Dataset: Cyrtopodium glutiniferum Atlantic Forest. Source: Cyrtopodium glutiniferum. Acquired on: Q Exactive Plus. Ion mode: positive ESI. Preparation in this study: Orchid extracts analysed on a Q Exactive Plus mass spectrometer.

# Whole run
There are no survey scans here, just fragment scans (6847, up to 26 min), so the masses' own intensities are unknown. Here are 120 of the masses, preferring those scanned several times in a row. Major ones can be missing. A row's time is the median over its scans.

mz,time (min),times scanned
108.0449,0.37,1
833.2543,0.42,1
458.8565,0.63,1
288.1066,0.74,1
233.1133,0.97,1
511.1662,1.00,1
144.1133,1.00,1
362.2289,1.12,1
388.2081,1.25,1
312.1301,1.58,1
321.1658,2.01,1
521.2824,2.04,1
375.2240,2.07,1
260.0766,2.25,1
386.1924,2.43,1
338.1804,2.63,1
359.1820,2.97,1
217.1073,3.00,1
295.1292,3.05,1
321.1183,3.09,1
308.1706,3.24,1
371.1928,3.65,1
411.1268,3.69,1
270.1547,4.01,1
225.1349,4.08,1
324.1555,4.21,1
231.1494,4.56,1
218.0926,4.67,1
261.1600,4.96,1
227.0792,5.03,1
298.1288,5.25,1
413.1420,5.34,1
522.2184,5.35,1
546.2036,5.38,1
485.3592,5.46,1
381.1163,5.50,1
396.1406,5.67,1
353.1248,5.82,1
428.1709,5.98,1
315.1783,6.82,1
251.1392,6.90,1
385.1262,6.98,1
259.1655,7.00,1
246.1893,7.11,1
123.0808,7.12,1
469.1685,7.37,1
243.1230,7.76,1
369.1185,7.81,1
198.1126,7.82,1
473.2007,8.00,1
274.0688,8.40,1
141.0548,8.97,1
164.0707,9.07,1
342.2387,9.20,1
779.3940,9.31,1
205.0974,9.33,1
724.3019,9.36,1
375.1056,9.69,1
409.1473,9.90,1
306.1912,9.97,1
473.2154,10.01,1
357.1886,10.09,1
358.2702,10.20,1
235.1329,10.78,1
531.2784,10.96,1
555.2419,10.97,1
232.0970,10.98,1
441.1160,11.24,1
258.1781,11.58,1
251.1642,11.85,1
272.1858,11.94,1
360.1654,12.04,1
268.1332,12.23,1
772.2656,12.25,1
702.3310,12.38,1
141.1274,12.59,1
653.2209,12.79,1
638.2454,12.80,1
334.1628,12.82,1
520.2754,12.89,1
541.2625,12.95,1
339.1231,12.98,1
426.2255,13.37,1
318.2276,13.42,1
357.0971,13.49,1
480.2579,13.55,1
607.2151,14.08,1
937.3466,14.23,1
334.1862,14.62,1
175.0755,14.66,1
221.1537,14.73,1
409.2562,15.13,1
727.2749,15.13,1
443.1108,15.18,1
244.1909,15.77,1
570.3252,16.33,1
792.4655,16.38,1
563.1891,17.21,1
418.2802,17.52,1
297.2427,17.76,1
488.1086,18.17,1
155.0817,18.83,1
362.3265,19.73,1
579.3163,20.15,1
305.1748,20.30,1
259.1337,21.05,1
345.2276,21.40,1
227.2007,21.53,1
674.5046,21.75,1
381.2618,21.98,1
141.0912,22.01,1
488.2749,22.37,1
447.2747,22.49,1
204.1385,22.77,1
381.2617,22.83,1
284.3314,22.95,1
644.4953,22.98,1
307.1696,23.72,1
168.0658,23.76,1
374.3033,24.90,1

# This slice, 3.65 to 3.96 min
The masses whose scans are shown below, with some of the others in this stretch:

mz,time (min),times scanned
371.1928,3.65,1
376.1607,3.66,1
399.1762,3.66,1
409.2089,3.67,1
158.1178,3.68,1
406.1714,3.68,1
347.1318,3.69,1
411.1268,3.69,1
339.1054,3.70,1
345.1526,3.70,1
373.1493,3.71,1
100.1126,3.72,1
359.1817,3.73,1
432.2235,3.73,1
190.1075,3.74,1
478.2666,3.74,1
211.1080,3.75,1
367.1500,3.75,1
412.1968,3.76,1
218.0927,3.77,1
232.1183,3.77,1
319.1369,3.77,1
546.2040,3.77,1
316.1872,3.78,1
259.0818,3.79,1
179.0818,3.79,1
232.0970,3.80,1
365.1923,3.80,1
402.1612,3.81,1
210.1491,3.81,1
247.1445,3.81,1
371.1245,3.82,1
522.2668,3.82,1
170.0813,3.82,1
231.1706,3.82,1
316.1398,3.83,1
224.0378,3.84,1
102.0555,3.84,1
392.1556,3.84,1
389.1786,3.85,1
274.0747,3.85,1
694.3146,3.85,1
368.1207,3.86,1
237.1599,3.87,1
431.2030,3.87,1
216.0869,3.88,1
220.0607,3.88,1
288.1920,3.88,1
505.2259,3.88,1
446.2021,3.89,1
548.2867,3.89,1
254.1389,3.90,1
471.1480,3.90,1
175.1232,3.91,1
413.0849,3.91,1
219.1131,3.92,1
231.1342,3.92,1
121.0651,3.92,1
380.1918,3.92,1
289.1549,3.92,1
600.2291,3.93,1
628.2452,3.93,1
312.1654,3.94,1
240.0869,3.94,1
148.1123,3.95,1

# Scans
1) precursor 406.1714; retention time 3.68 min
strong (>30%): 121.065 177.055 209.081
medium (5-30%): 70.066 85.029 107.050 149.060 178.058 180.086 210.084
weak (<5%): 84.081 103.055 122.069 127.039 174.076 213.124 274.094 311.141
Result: [M+NH4]+ of C17H24O10; a weak lead is Geniposide, COC(=O)C1=COC(OC2OC(CO)C(O)C(O)C2O)C2C(CO)=CCC12 or something close to it. Confidence 0.55.
Chance of each structure for C17H24O10 [M+NH4]+: Geniposide, COC(=O)C1=COC(OC2OC(CO)C(O)C(O)C2O)C2C(CO)=CCC12 (33%); COC(=O)C1=COC(OC2OC(CO)C(O)C(O)C2O)C2=C(C)C(O)CC12 (3%); COCC1=CCC2C(C(=O)O)=COC(OC3OC(CO)C(O)C(O)C3O)C12 (3%); none of these (61%)
Peak formulas, by exact mass: m/z 209.081 C11H13O4+; m/z 177.055 C10H9O3+; m/z 149.060 C9H9O2+; m/z 121.065 C8H9O+; m/z 107.050 C7H7O+; m/z 85.029 C4H5O2+

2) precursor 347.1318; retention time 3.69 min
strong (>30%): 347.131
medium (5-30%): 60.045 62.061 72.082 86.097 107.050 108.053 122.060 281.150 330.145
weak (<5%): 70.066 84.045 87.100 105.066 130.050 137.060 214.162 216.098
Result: Small ions: 122.060 C7H8NO+, 107.050 C7H7O+, 105.066 C3H9N2O2+, 86.097 C5H12N+, 84.045 C4H6NO+, 70.066 C4H8N+, 62.061 C2H8NO+, 60.045 C2H6NO+. No confident formula. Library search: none.

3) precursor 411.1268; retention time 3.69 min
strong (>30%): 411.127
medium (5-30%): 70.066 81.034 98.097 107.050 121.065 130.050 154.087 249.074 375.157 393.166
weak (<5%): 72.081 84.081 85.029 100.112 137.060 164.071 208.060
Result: Elutes with scan 1, and together they fit one molecule, C17H24O10, as [M+NH4]+ there and [M+Na]+ here. Going by this scan only: Losses from the precursor: C6H10O5 to 249.074. Small ions: 154.087 C8H12NO2+, 130.050 C5H8NO3+, 121.065 C8H9O+, 107.050 C7H7O+, 100.112 C6H14N+, 98.097 C6H12N+, 85.029 C4H5O2+, 84.081 C5H10N+, 81.034 C5H5O+, 72.081 C4H10N+, 70.066 C4H8N+. No confident formula. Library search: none.

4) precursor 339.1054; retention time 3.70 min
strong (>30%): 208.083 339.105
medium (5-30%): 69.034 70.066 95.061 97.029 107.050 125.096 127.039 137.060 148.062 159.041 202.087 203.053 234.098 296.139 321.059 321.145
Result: Losses from the precursor: C6H12O6 to 159.041. Small ions: 148.062 C6H6N5+, 127.039 C6H7O3+, 125.096 C8H13O+, 107.050 C7H7O+, 97.029 C5H5O2+, 95.061 C5H7N2+, 70.066 C4H8N+, 69.034 C4H5O+. No confident formula. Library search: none.

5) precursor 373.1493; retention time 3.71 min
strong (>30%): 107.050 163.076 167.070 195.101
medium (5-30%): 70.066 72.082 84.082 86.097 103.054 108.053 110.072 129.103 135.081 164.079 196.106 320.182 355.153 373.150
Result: Small ions: 135.081 C9H11O+, 129.103 C6H13N2O+, 110.072 C5H8N3+, 107.050 C7H7O+, 103.054 C8H7+, 86.097 C5H12N+, 70.066 C4H8N+. No confident formula. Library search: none.

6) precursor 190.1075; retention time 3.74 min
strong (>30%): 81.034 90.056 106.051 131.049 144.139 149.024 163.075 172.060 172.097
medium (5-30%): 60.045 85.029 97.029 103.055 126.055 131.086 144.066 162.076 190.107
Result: Ion formula C8H16NO4+; adduct and structure open. Confidence 1.00.
Peak formulas, by exact mass: m/z 190.107 C8H16NO4+ precursor; m/z 172.097 C8H14NO3+ (H2O lost); m/z 162.076 C6H12NO4+ (C2H4 lost); m/z 144.066 C6H10NO3+ (C2H6O lost); m/z 126.055 C6H8NO2+; m/z 106.051 C3H8NO3+ (C5H8O lost); m/z 97.029 C5H5O2+; m/z 90.056 C3H8NO2+; m/z 85.029 C4H5O2+; m/z 81.034 C5H5O+; m/z 60.045 C2H6NO+

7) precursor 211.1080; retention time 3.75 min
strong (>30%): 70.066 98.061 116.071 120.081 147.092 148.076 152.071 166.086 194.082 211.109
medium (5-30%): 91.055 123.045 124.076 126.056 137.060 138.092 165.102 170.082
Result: Ion C10H15N2O3+, likely [M+H]+ of C10H14N2O3; structure open. Confidence 0.88. Class: Carboxylic acids and derivatives.
Peak formulas, by exact mass: m/z 211.109 C10H15N2O3+ precursor; m/z 194.082 C10H12NO3+ (NH3 lost); m/z 170.082 C8H12NO3+ (C2H3N lost); m/z 166.086 C9H12NO2+ (CH3NO lost); m/z 165.102 C9H13N2O+ (CH2O2 lost); m/z 152.071 C8H10NO2+ (C2H5NO lost); m/z 148.076 C9H10NO+ (CH5NO2 lost); m/z 147.092 C9H11N2+ (CH2O2 + H2O lost); m/z 138.092 C8H12NO+ (C2H3NO2 lost); m/z 137.060 C8H9O2+ (C2H6N2O lost); m/z 126.056 C6H8NO2+ (C4H7NO lost); m/z 124.076 C7H10NO+ (C3H5NO2 lost); m/z 123.045 C7H7O2+ (C3H8N2O lost); m/z 120.081 C8H10N+ (C2H5NO3 lost); m/z 116.071 C5H10NO2+ (C5H5NO lost); m/z 98.061 C5H8NO+; m/z 91.055 C7H7+; m/z 70.066 C4H8N+

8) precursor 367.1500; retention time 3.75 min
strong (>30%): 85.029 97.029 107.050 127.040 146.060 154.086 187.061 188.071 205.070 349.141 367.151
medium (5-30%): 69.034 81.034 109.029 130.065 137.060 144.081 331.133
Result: Ion formula probably C17H23N2O7+. Confidence 0.84.
Chance of each structure for C17H22N2O7 [M+H]+: NC(Cc1c[nH]c2ccccc12)C(=O)OCC1OC(O)C(O)C(O)C1O (20%); NC(Cc1c[nH]c2ccccc12)C(=O)OCC1(O)OC(CO)C(O)C1O (5%); NC(Cc1c[nH]c2ccccc12)C(=O)OCC1OC(O)(CO)C(O)C1O (5%); NC(Cc1c[nH]c2ccccc12)C(=O)OC(C=O)C(O)C(O)C(O)CO (4%); none of these (66%)
Peak formulas, by exact mass: m/z 367.151 C17H23N2O7+ precursor; m/z 349.141 C17H21N2O6+ (H2O lost); m/z 188.071 C11H10NO2+; m/z 187.061 C8H11O5+; m/z 154.086 C8H12NO2+; m/z 146.060 C9H8NO+; m/z 144.081 C10H10N+; m/z 137.060 C8H9O2+; m/z 130.065 C9H8N+; m/z 127.040 C6H7O3+; m/z 109.029 C6H5O2+; m/z 107.050 C7H7O+; m/z 97.029 C5H5O2+; m/z 85.029 C4H5O2+; m/z 81.034 C5H5O+; m/z 69.034 C4H5O+

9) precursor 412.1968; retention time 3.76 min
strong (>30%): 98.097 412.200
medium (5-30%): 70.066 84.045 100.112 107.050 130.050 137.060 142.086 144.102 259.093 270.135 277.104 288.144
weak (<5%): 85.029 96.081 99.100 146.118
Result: Ion formula probably C20H30NO8+. Confidence 0.58.
Peak formulas, by exact mass: m/z 412.200 C20H30NO8+ precursor; m/z 288.144 C13H22NO6+; m/z 270.135 C13H20NO5+; m/z 146.118 C7H16NO2+; m/z 144.102 C7H14NO2+; m/z 142.086 C7H12NO2+; m/z 137.060 C8H9O2+; m/z 130.050 C5H8NO3+; m/z 107.050 C7H7O+; m/z 100.112 C6H14N+; m/z 98.097 C6H12N+; m/z 96.081 C6H10N+; m/z 84.045 C4H6NO+; m/z 70.066 C4H8N+

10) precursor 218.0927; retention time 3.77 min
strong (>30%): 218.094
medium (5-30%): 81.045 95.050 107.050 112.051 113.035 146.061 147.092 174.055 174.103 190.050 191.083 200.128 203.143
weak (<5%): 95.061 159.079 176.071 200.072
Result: Ion formula probably C11H12N3O2+. This spectrum alone may not be enough to confirm it. Confidence 0.82.
Peak formulas, by exact mass: m/z 218.094 C11H12N3O2+ precursor; m/z 191.083 C10H11N2O2+ (HCN lost); m/z 176.071 C10H10NO2+ (CH2N2 lost); m/z 174.103 C10H12N3+ (CO2 lost); m/z 174.055 C10H8NO2+ (CH4N2 lost); m/z 147.092 C9H11N2+ (C2HNO2 lost); m/z 146.061 C9H8NO+ (C2H4N2O lost); m/z 113.035 C4H5N2O2+; m/z 112.051 C4H6N3O+; m/z 107.050 C7H7O+; m/z 95.061 C5H7N2+; m/z 95.050 C6H7O+; m/z 81.045 C4H5N2+

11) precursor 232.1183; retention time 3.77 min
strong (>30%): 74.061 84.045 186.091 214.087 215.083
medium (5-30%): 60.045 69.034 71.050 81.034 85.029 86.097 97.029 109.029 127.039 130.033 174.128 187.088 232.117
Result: Ion formula C10H18NO5+; adduct and structure open. This ion alone may not settle the call. Confidence 0.92.
Peak formulas, by exact mass: m/z 232.117 C10H18NO5+ precursor; m/z 127.039 C6H7O3+; m/z 109.029 C6H5O2+; m/z 97.029 C5H5O2+; m/z 86.097 C5H12N+; m/z 85.029 C4H5O2+; m/z 84.045 C4H6NO+; m/z 81.034 C5H5O+; m/z 74.061 C3H8NO+; m/z 71.050 C4H7O+; m/z 69.034 C4H5O+; m/z 60.045 C2H6NO+

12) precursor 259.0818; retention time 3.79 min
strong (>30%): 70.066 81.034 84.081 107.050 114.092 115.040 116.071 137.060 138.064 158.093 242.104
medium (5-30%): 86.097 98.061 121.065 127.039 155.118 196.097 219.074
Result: Losses from the precursor: C5H8O4 to 127.039. Small ions: 127.039 C6H7O3+, 121.065 C8H9O+, 116.071 C5H10NO2+, 115.040 C5H7O3+, 107.050 C7H7O+, 98.061 C5H8NO+, 84.081 C5H10N+, 81.034 C5H5O+. No confident formula. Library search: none.

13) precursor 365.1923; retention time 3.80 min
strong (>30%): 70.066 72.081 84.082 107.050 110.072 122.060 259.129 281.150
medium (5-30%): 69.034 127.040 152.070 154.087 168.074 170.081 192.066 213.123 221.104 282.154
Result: Formula candidates: C15H29N2O8+ 0.92. If right, neutral C15H28N2O8, [M+H]+. If C15H29N2O8+: peaks explained: 281.150 C14H21N2O4+, 259.129 C11H19N2O5+, 192.066 C10H10NO3+, 170.081 C8H12NO3+, 154.087 C8H12NO2+, 152.070 C8H10NO2+, 127.040 C6H7O3+, 122.060 C7H8NO+, 107.050 C7H7O+, 84.082 C5H10N+, 72.081 C4H10N+, 70.066 C4H8N+, 69.034 C4H5O+. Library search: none.

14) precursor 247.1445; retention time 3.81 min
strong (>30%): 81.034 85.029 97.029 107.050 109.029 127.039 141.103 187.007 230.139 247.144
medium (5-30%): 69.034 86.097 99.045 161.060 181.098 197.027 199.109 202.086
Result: Ion formula probably C14H19N2O2+. This ion alone may not settle the call. Confidence 0.68.
Peak formulas, by exact mass: m/z 247.144 C14H19N2O2+ precursor; m/z 202.086 C12H12NO2+ (C2H7N lost); m/z 181.098 C9H13N2O2+ (C5H6 lost); m/z 161.060 C10H9O2+ (C4H10N2 lost); m/z 141.103 C7H13N2O+; m/z 109.029 C6H5O2+; m/z 107.050 C7H7O+; m/z 99.045 C5H7O2+; m/z 97.029 C5H5O2+; m/z 86.097 C5H12N+; m/z 85.029 C4H5O2+; m/z 81.034 C5H5O+; m/z 69.034 C4H5O+

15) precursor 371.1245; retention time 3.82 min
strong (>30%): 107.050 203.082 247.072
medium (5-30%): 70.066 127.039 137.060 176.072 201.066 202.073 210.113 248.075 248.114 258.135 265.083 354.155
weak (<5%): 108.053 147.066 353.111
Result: Ion formula probably C19H19N2O6+. Confidence 0.65.
Peak formulas, by exact mass: m/z 265.083 C12H13N2O5+; m/z 247.072 C12H11N2O4+; m/z 203.082 C11H11N2O2+; m/z 201.066 C11H9N2O2+; m/z 176.072 C10H10NO2+; m/z 147.066 C6H11O4+; m/z 137.060 C8H9O2+; m/z 127.039 C6H7O3+; m/z 107.050 C7H7O+; m/z 70.066 C4H8N+

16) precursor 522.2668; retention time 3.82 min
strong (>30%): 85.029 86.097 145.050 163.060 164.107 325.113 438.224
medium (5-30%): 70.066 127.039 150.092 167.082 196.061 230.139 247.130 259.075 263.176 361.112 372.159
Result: Small ions: 167.082 C8H11N2O2+, 150.092 C9H12NO+, 145.050 C6H9O4+, 127.039 C6H7O3+, 86.097 C5H12N+, 85.029 C4H5O2+, 70.066 C4H8N+. No confident formula. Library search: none.

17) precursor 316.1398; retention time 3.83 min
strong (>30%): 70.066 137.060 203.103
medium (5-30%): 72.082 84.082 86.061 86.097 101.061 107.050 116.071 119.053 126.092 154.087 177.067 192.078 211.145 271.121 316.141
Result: Ion formula probably C15H18N5O3+. Confidence 0.73.
Peak formulas, by exact mass: m/z 316.141 C15H18N5O3+ precursor; m/z 271.121 C14H15N4O2+ (CH3NO lost); m/z 192.078 C9H10N3O2+; m/z 177.067 C9H9N2O2+; m/z 154.087 C8H12NO2+; m/z 137.060 C8H9O2+; m/z 126.092 C7H12NO+; m/z 116.071 C5H10NO2+; m/z 107.050 C7H7O+; m/z 101.061 C5H9O2+; m/z 86.097 C5H12N+; m/z 86.061 C4H8NO+; m/z 84.082 C5H10N+; m/z 72.082 C4H10N+; m/z 70.066 C4H8N+

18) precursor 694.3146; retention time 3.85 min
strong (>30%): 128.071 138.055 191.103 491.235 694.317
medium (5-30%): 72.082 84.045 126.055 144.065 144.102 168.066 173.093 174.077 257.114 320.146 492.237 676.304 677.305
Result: Losses from the precursor: C8H13NO5 to 491.235. Small ions: 174.077 C7H12NO4+, 173.093 C7H13N2O3+, 144.102 C7H14NO2+, 138.055 C7H8NO2+, 128.071 C6H10NO2+, 126.055 C6H8NO2+, 84.045 C4H6NO+. No confident formula. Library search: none.

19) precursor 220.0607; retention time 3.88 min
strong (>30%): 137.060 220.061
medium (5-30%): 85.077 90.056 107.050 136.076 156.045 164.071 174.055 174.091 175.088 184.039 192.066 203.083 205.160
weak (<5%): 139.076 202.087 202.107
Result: Ion C11H10NO4+, likely [M+H]+ of C11H9NO4; structure open. Confidence 0.83.
Peak formulas, by exact mass: m/z 220.061 C11H10NO4+ precursor; m/z 192.066 C10H10NO3+ (CO lost); m/z 184.039 C11H6NO2+ (2 H2O lost); m/z 174.055 C10H8NO2+ (CH2O2 lost); m/z 164.071 C9H10NO2+ (C2O2 lost); m/z 156.045 C10H6NO+ (CH2O2 + H2O lost); m/z 137.060 C8H9O2+ (C3HNO2 lost); m/z 136.076 C8H10NO+ (C3O3 lost); m/z 107.050 C7H7O+

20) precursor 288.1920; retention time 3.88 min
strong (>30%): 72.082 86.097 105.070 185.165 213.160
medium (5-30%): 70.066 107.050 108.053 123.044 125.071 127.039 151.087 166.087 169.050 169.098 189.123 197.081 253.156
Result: Ion C13H26N3O4+, likely [M+H]+ of C13H25N3O4; structure open. Confidence 0.84.
Chance of each structure for C13H25N3O4 [M+H]+: Val-Ile-Gly, CCC(C)C(NC(=O)C(N)C(C)C)C(=O)NCC(=O)O (29%); Val-Leu-Gly, CC(C)CC(NC(=O)C(N)C(C)C)C(=O)NCC(=O)O (10%); Val-Gly-Ile, CCC(C)C(NC(=O)CNC(=O)C(N)C(C)C)C(=O)O (9%); Ile-Val-Gly, CCC(C)C(N)C(=O)NC(C(=O)NCC(=O)O)C(C)C (7%); none of these (45%)
Peak formulas, by exact mass: m/z 253.156 C13H21N2O3+ (H2O + NH3 lost); m/z 213.160 C11H21N2O2+ (C2H5NO2 lost); m/z 189.123 C8H17N2O3+ (C5H9NO lost); m/z 185.165 C10H21N2O+; m/z 169.098 C8H13N2O2+; m/z 151.087 C8H11N2O+; m/z 127.039 C6H7O3+; m/z 125.071 C6H9N2O+; m/z 123.044 C7H7O2+; m/z 107.050 C7H7O+; m/z 105.070 C8H9+; m/z 86.097 C5H12N+; m/z 72.082 C4H10N+; m/z 70.066 C4H8N+

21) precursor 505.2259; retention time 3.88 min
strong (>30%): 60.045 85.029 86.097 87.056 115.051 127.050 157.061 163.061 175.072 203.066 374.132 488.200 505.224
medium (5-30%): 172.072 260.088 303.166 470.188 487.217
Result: Losses from the precursor: NH3 to 488.200, H2O to 487.217. Small ions: 163.061 C6H11O5+, 157.061 C6H9N2O3+, 127.050 C5H7N2O2+, 115.051 C4H7N2O2+, 87.056 C3H7N2O+, 86.097 C5H12N+, 85.029 C4H5O2+. No confident formula. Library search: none.

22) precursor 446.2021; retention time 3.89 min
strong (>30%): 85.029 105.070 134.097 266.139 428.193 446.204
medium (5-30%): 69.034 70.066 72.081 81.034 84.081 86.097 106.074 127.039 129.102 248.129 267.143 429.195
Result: Ion formula C20H32NO10+; adduct and structure open. Confidence 1.00.
Peak formulas, by exact mass: m/z 446.204 C20H32NO10+ precursor; m/z 428.193 C20H30NO9+ (H2O lost); m/z 266.139 C14H20NO4+; m/z 248.129 C14H18NO3+; m/z 134.097 C9H12N+; m/z 127.039 C6H7O3+; m/z 105.070 C8H9+; m/z 86.097 C5H12N+; m/z 85.029 C4H5O2+; m/z 84.081 C5H10N+; m/z 81.034 C5H5O+; m/z 72.081 C4H10N+; m/z 70.066 C4H8N+; m/z 69.034 C4H5O+

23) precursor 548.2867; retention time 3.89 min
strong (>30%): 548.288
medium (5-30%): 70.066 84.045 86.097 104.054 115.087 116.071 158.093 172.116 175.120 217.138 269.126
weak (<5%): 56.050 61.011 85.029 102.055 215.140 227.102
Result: Ion C22H42N7O7S+, likely [M+H]+ of C22H41N7O7S; structure open. Confidence 0.98. Class: Polypeptides.
Peak formulas, by exact mass: m/z 548.288 C22H42N7O7S+ precursor; m/z 269.126 C11H17N4O4+; m/z 217.138 C10H21N2OS+; m/z 215.140 C10H19N2O3+; m/z 175.120 C6H15N4O2+; m/z 172.116 C9H18NS+; m/z 158.093 C6H12N3O2+; m/z 116.071 C5H10NO2+; m/z 115.087 C5H11N2O+; m/z 104.054 C4H10NS+; m/z 102.055 C4H8NO2+; m/z 86.097 C5H12N+; m/z 85.029 C4H5O2+; m/z 84.045 C4H6NO+; m/z 70.066 C4H8N+; m/z 61.011 C2H5S+; m/z 56.050 C3H6N+

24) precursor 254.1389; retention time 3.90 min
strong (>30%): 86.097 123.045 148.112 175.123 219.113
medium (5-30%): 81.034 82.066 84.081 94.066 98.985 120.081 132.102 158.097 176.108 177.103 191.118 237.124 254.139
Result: Ion formula probably C13H20NO4+. Confidence 0.60.
Peak formulas, by exact mass: m/z 254.139 C13H20NO4+ precursor; m/z 176.108 C11H14NO+ (C2H6O3 lost); m/z 158.097 C11H12N+; m/z 148.112 C10H14N+; m/z 132.102 C6H14NO2+; m/z 123.045 C7H7O2+; m/z 120.081 C8H10N+; m/z 94.066 C6H8N+; m/z 86.097 C5H12N+; m/z 84.081 C5H10N+; m/z 82.066 C5H8N+; m/z 81.034 C5H5O+

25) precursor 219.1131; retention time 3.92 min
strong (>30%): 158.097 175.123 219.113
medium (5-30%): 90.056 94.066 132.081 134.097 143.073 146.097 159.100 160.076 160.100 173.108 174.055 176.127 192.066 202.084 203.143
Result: Ion formula C12H15N2O2+; adduct and structure open. Confidence 0.99.
Peak formulas, by exact mass: m/z 219.113 C12H15N2O2+ precursor; m/z 175.123 C11H15N2+ (CO2 lost); m/z 174.055 C10H8NO2+ (C2H7N lost); m/z 173.108 C11H13N2+ (CH2O2 lost); m/z 160.100 C10H12N2+•; m/z 160.076 C10H10NO+ (C2H5NO lost); m/z 158.097 C11H12N+ (CH3NO2 lost); m/z 146.097 C10H12N+ (C2H3NO2 lost); m/z 143.073 C10H9N+•; m/z 134.097 C9H12N+ (C3H3NO2 lost); m/z 132.081 C9H10N+ (C3H5NO2 lost); m/z 94.066 C6H8N+; m/z 90.056 C3H8NO2+

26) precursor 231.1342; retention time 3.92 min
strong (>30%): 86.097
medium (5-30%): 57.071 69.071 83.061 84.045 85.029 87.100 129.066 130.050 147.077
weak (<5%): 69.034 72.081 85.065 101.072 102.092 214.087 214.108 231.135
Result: [M+H]+ of C10H18N2O4; a weak lead is valerylglutamine, CCCCC(=O)NC(CCC(N)=O)C(=O)O or something close to it. Confidence 0.60. Class: Carboxylic acids and derivatives.
Chance of each structure for C10H18N2O4 [M+H]+: valerylglutamine, CCCCC(=O)NC(CCC(N)=O)C(=O)O (8%); isovalerylglutamine, CC(C)CC(=O)NC(CCC(N)=O)C(=O)O (4%); none of these (88%)
Peak formulas, by exact mass: m/z 231.135 C10H19N2O4+ precursor; m/z 147.077 C5H11N2O3+ (C5H8O lost); m/z 130.050 C5H8NO3+; m/z 129.066 C5H9N2O2+; m/z 102.092 C5H12NO+; m/z 86.097 C5H12N+; m/z 85.029 C4H5O2+; m/z 84.045 C4H6NO+; m/z 83.061 C4H7N2+; m/z 69.071 C5H9+; m/z 57.071 C4H9+

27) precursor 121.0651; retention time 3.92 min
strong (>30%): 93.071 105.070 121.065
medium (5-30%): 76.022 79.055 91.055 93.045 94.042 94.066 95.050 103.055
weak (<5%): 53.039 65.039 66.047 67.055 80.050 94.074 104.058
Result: Ion formula C8H9O+; adduct and structure open.

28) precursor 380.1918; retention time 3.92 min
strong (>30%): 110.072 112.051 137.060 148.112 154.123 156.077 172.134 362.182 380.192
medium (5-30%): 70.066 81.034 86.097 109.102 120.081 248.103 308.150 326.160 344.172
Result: Ion formula probably C16H30NO9+. Confidence 0.65.
Peak formulas, by exact mass: m/z 380.192 C16H30NO9+ precursor; m/z 362.182 C16H28NO8+ (H2O lost); m/z 344.172 C16H26NO7+ (2 H2O lost); m/z 308.150 C16H22NO5+; m/z 172.134 C9H18NO2+; m/z 154.123 C9H16NO+; m/z 148.112 C10H14N+; m/z 137.060 C8H9O2+; m/z 120.081 C8H10N+; m/z 109.102 C8H13+; m/z 86.097 C5H12N+; m/z 81.034 C5H5O+; m/z 70.066 C4H8N+

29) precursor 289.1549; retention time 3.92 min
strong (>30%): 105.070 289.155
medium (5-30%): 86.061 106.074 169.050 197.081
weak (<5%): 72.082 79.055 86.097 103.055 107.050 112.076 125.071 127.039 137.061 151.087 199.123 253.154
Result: Ion formula C16H21N2O3+; adduct and structure open. Confidence 0.99.
Peak formulas, by exact mass: m/z 289.155 C16H21N2O3+ precursor; m/z 199.123 C13H15N2+ (C3H6O3 lost); m/z 105.070 C8H9+; m/z 86.061 C4H8NO+; m/z 79.055 C6H7+

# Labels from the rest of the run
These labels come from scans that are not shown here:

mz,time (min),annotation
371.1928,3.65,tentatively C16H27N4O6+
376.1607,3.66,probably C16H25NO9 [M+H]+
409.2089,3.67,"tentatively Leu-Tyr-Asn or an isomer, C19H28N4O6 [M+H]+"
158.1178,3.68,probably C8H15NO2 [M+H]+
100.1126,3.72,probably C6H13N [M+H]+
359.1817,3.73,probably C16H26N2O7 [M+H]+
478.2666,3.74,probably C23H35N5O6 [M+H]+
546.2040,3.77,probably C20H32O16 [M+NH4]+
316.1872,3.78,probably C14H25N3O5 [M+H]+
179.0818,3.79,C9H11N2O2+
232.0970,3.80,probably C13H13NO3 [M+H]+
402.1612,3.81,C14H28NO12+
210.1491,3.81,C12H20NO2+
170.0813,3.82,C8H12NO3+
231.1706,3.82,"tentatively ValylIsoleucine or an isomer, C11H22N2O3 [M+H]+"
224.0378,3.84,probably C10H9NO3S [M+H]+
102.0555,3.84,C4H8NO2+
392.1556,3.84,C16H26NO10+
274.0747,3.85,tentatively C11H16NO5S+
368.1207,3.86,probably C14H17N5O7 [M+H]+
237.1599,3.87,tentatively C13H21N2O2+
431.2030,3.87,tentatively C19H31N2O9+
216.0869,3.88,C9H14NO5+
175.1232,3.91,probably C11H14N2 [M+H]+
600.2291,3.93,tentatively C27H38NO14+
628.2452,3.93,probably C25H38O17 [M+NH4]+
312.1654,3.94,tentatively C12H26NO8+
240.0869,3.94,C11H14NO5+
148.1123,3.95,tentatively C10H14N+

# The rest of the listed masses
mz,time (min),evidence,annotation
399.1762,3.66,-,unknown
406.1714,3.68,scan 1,"tentatively Geniposide or an isomer, C17H24O10 [M+NH4]+"
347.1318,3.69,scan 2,unknown
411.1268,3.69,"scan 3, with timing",probably [M+Na]+ of the molecule that gives 406.1714 (tentatively Geniposide or an isomer)
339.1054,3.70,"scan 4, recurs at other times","unknown (perhaps background, or a peak's tail)"
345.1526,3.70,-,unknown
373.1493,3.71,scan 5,unknown
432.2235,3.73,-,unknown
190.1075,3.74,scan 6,C8H16NO4+
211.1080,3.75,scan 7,probably C10H14N2O3 [M+H]+
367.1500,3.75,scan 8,tentatively C17H23N2O7+
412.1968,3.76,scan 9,tentatively C20H30NO8+
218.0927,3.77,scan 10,tentatively C11H12N3O2+
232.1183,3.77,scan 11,probably C10H18NO5+
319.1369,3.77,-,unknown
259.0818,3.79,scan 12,unknown
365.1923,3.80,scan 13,unknown
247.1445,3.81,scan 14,tentatively C14H19N2O2+
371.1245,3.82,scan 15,tentatively C19H19N2O6+
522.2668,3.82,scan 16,unknown
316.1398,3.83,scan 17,tentatively C15H18N5O3+
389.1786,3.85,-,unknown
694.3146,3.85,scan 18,unknown
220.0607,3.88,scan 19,probably C11H9NO4 [M+H]+
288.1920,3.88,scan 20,probably C13H25N3O4 [M+H]+
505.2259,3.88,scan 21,unknown
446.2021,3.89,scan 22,C20H32NO10+
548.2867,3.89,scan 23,probably C22H41N7O7S [M+H]+
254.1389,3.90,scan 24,tentatively C13H20NO4+
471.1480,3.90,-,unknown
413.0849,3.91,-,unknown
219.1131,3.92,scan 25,C12H15N2O2+
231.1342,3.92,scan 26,"tentatively valerylglutamine or an isomer, C10H18N2O4 [M+H]+"
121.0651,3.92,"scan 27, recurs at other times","probably C8H9O+ (perhaps background, or a peak's tail)"
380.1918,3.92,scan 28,tentatively C16H30NO9+
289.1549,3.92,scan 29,C16H21N2O3+

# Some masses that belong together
- At 3.68 min, 2 masses probably come from one molecule, tentatively Geniposide or an isomer (C17H24O10): 406.1714 [M+NH4]+ and 411.1268 [M+Na]+.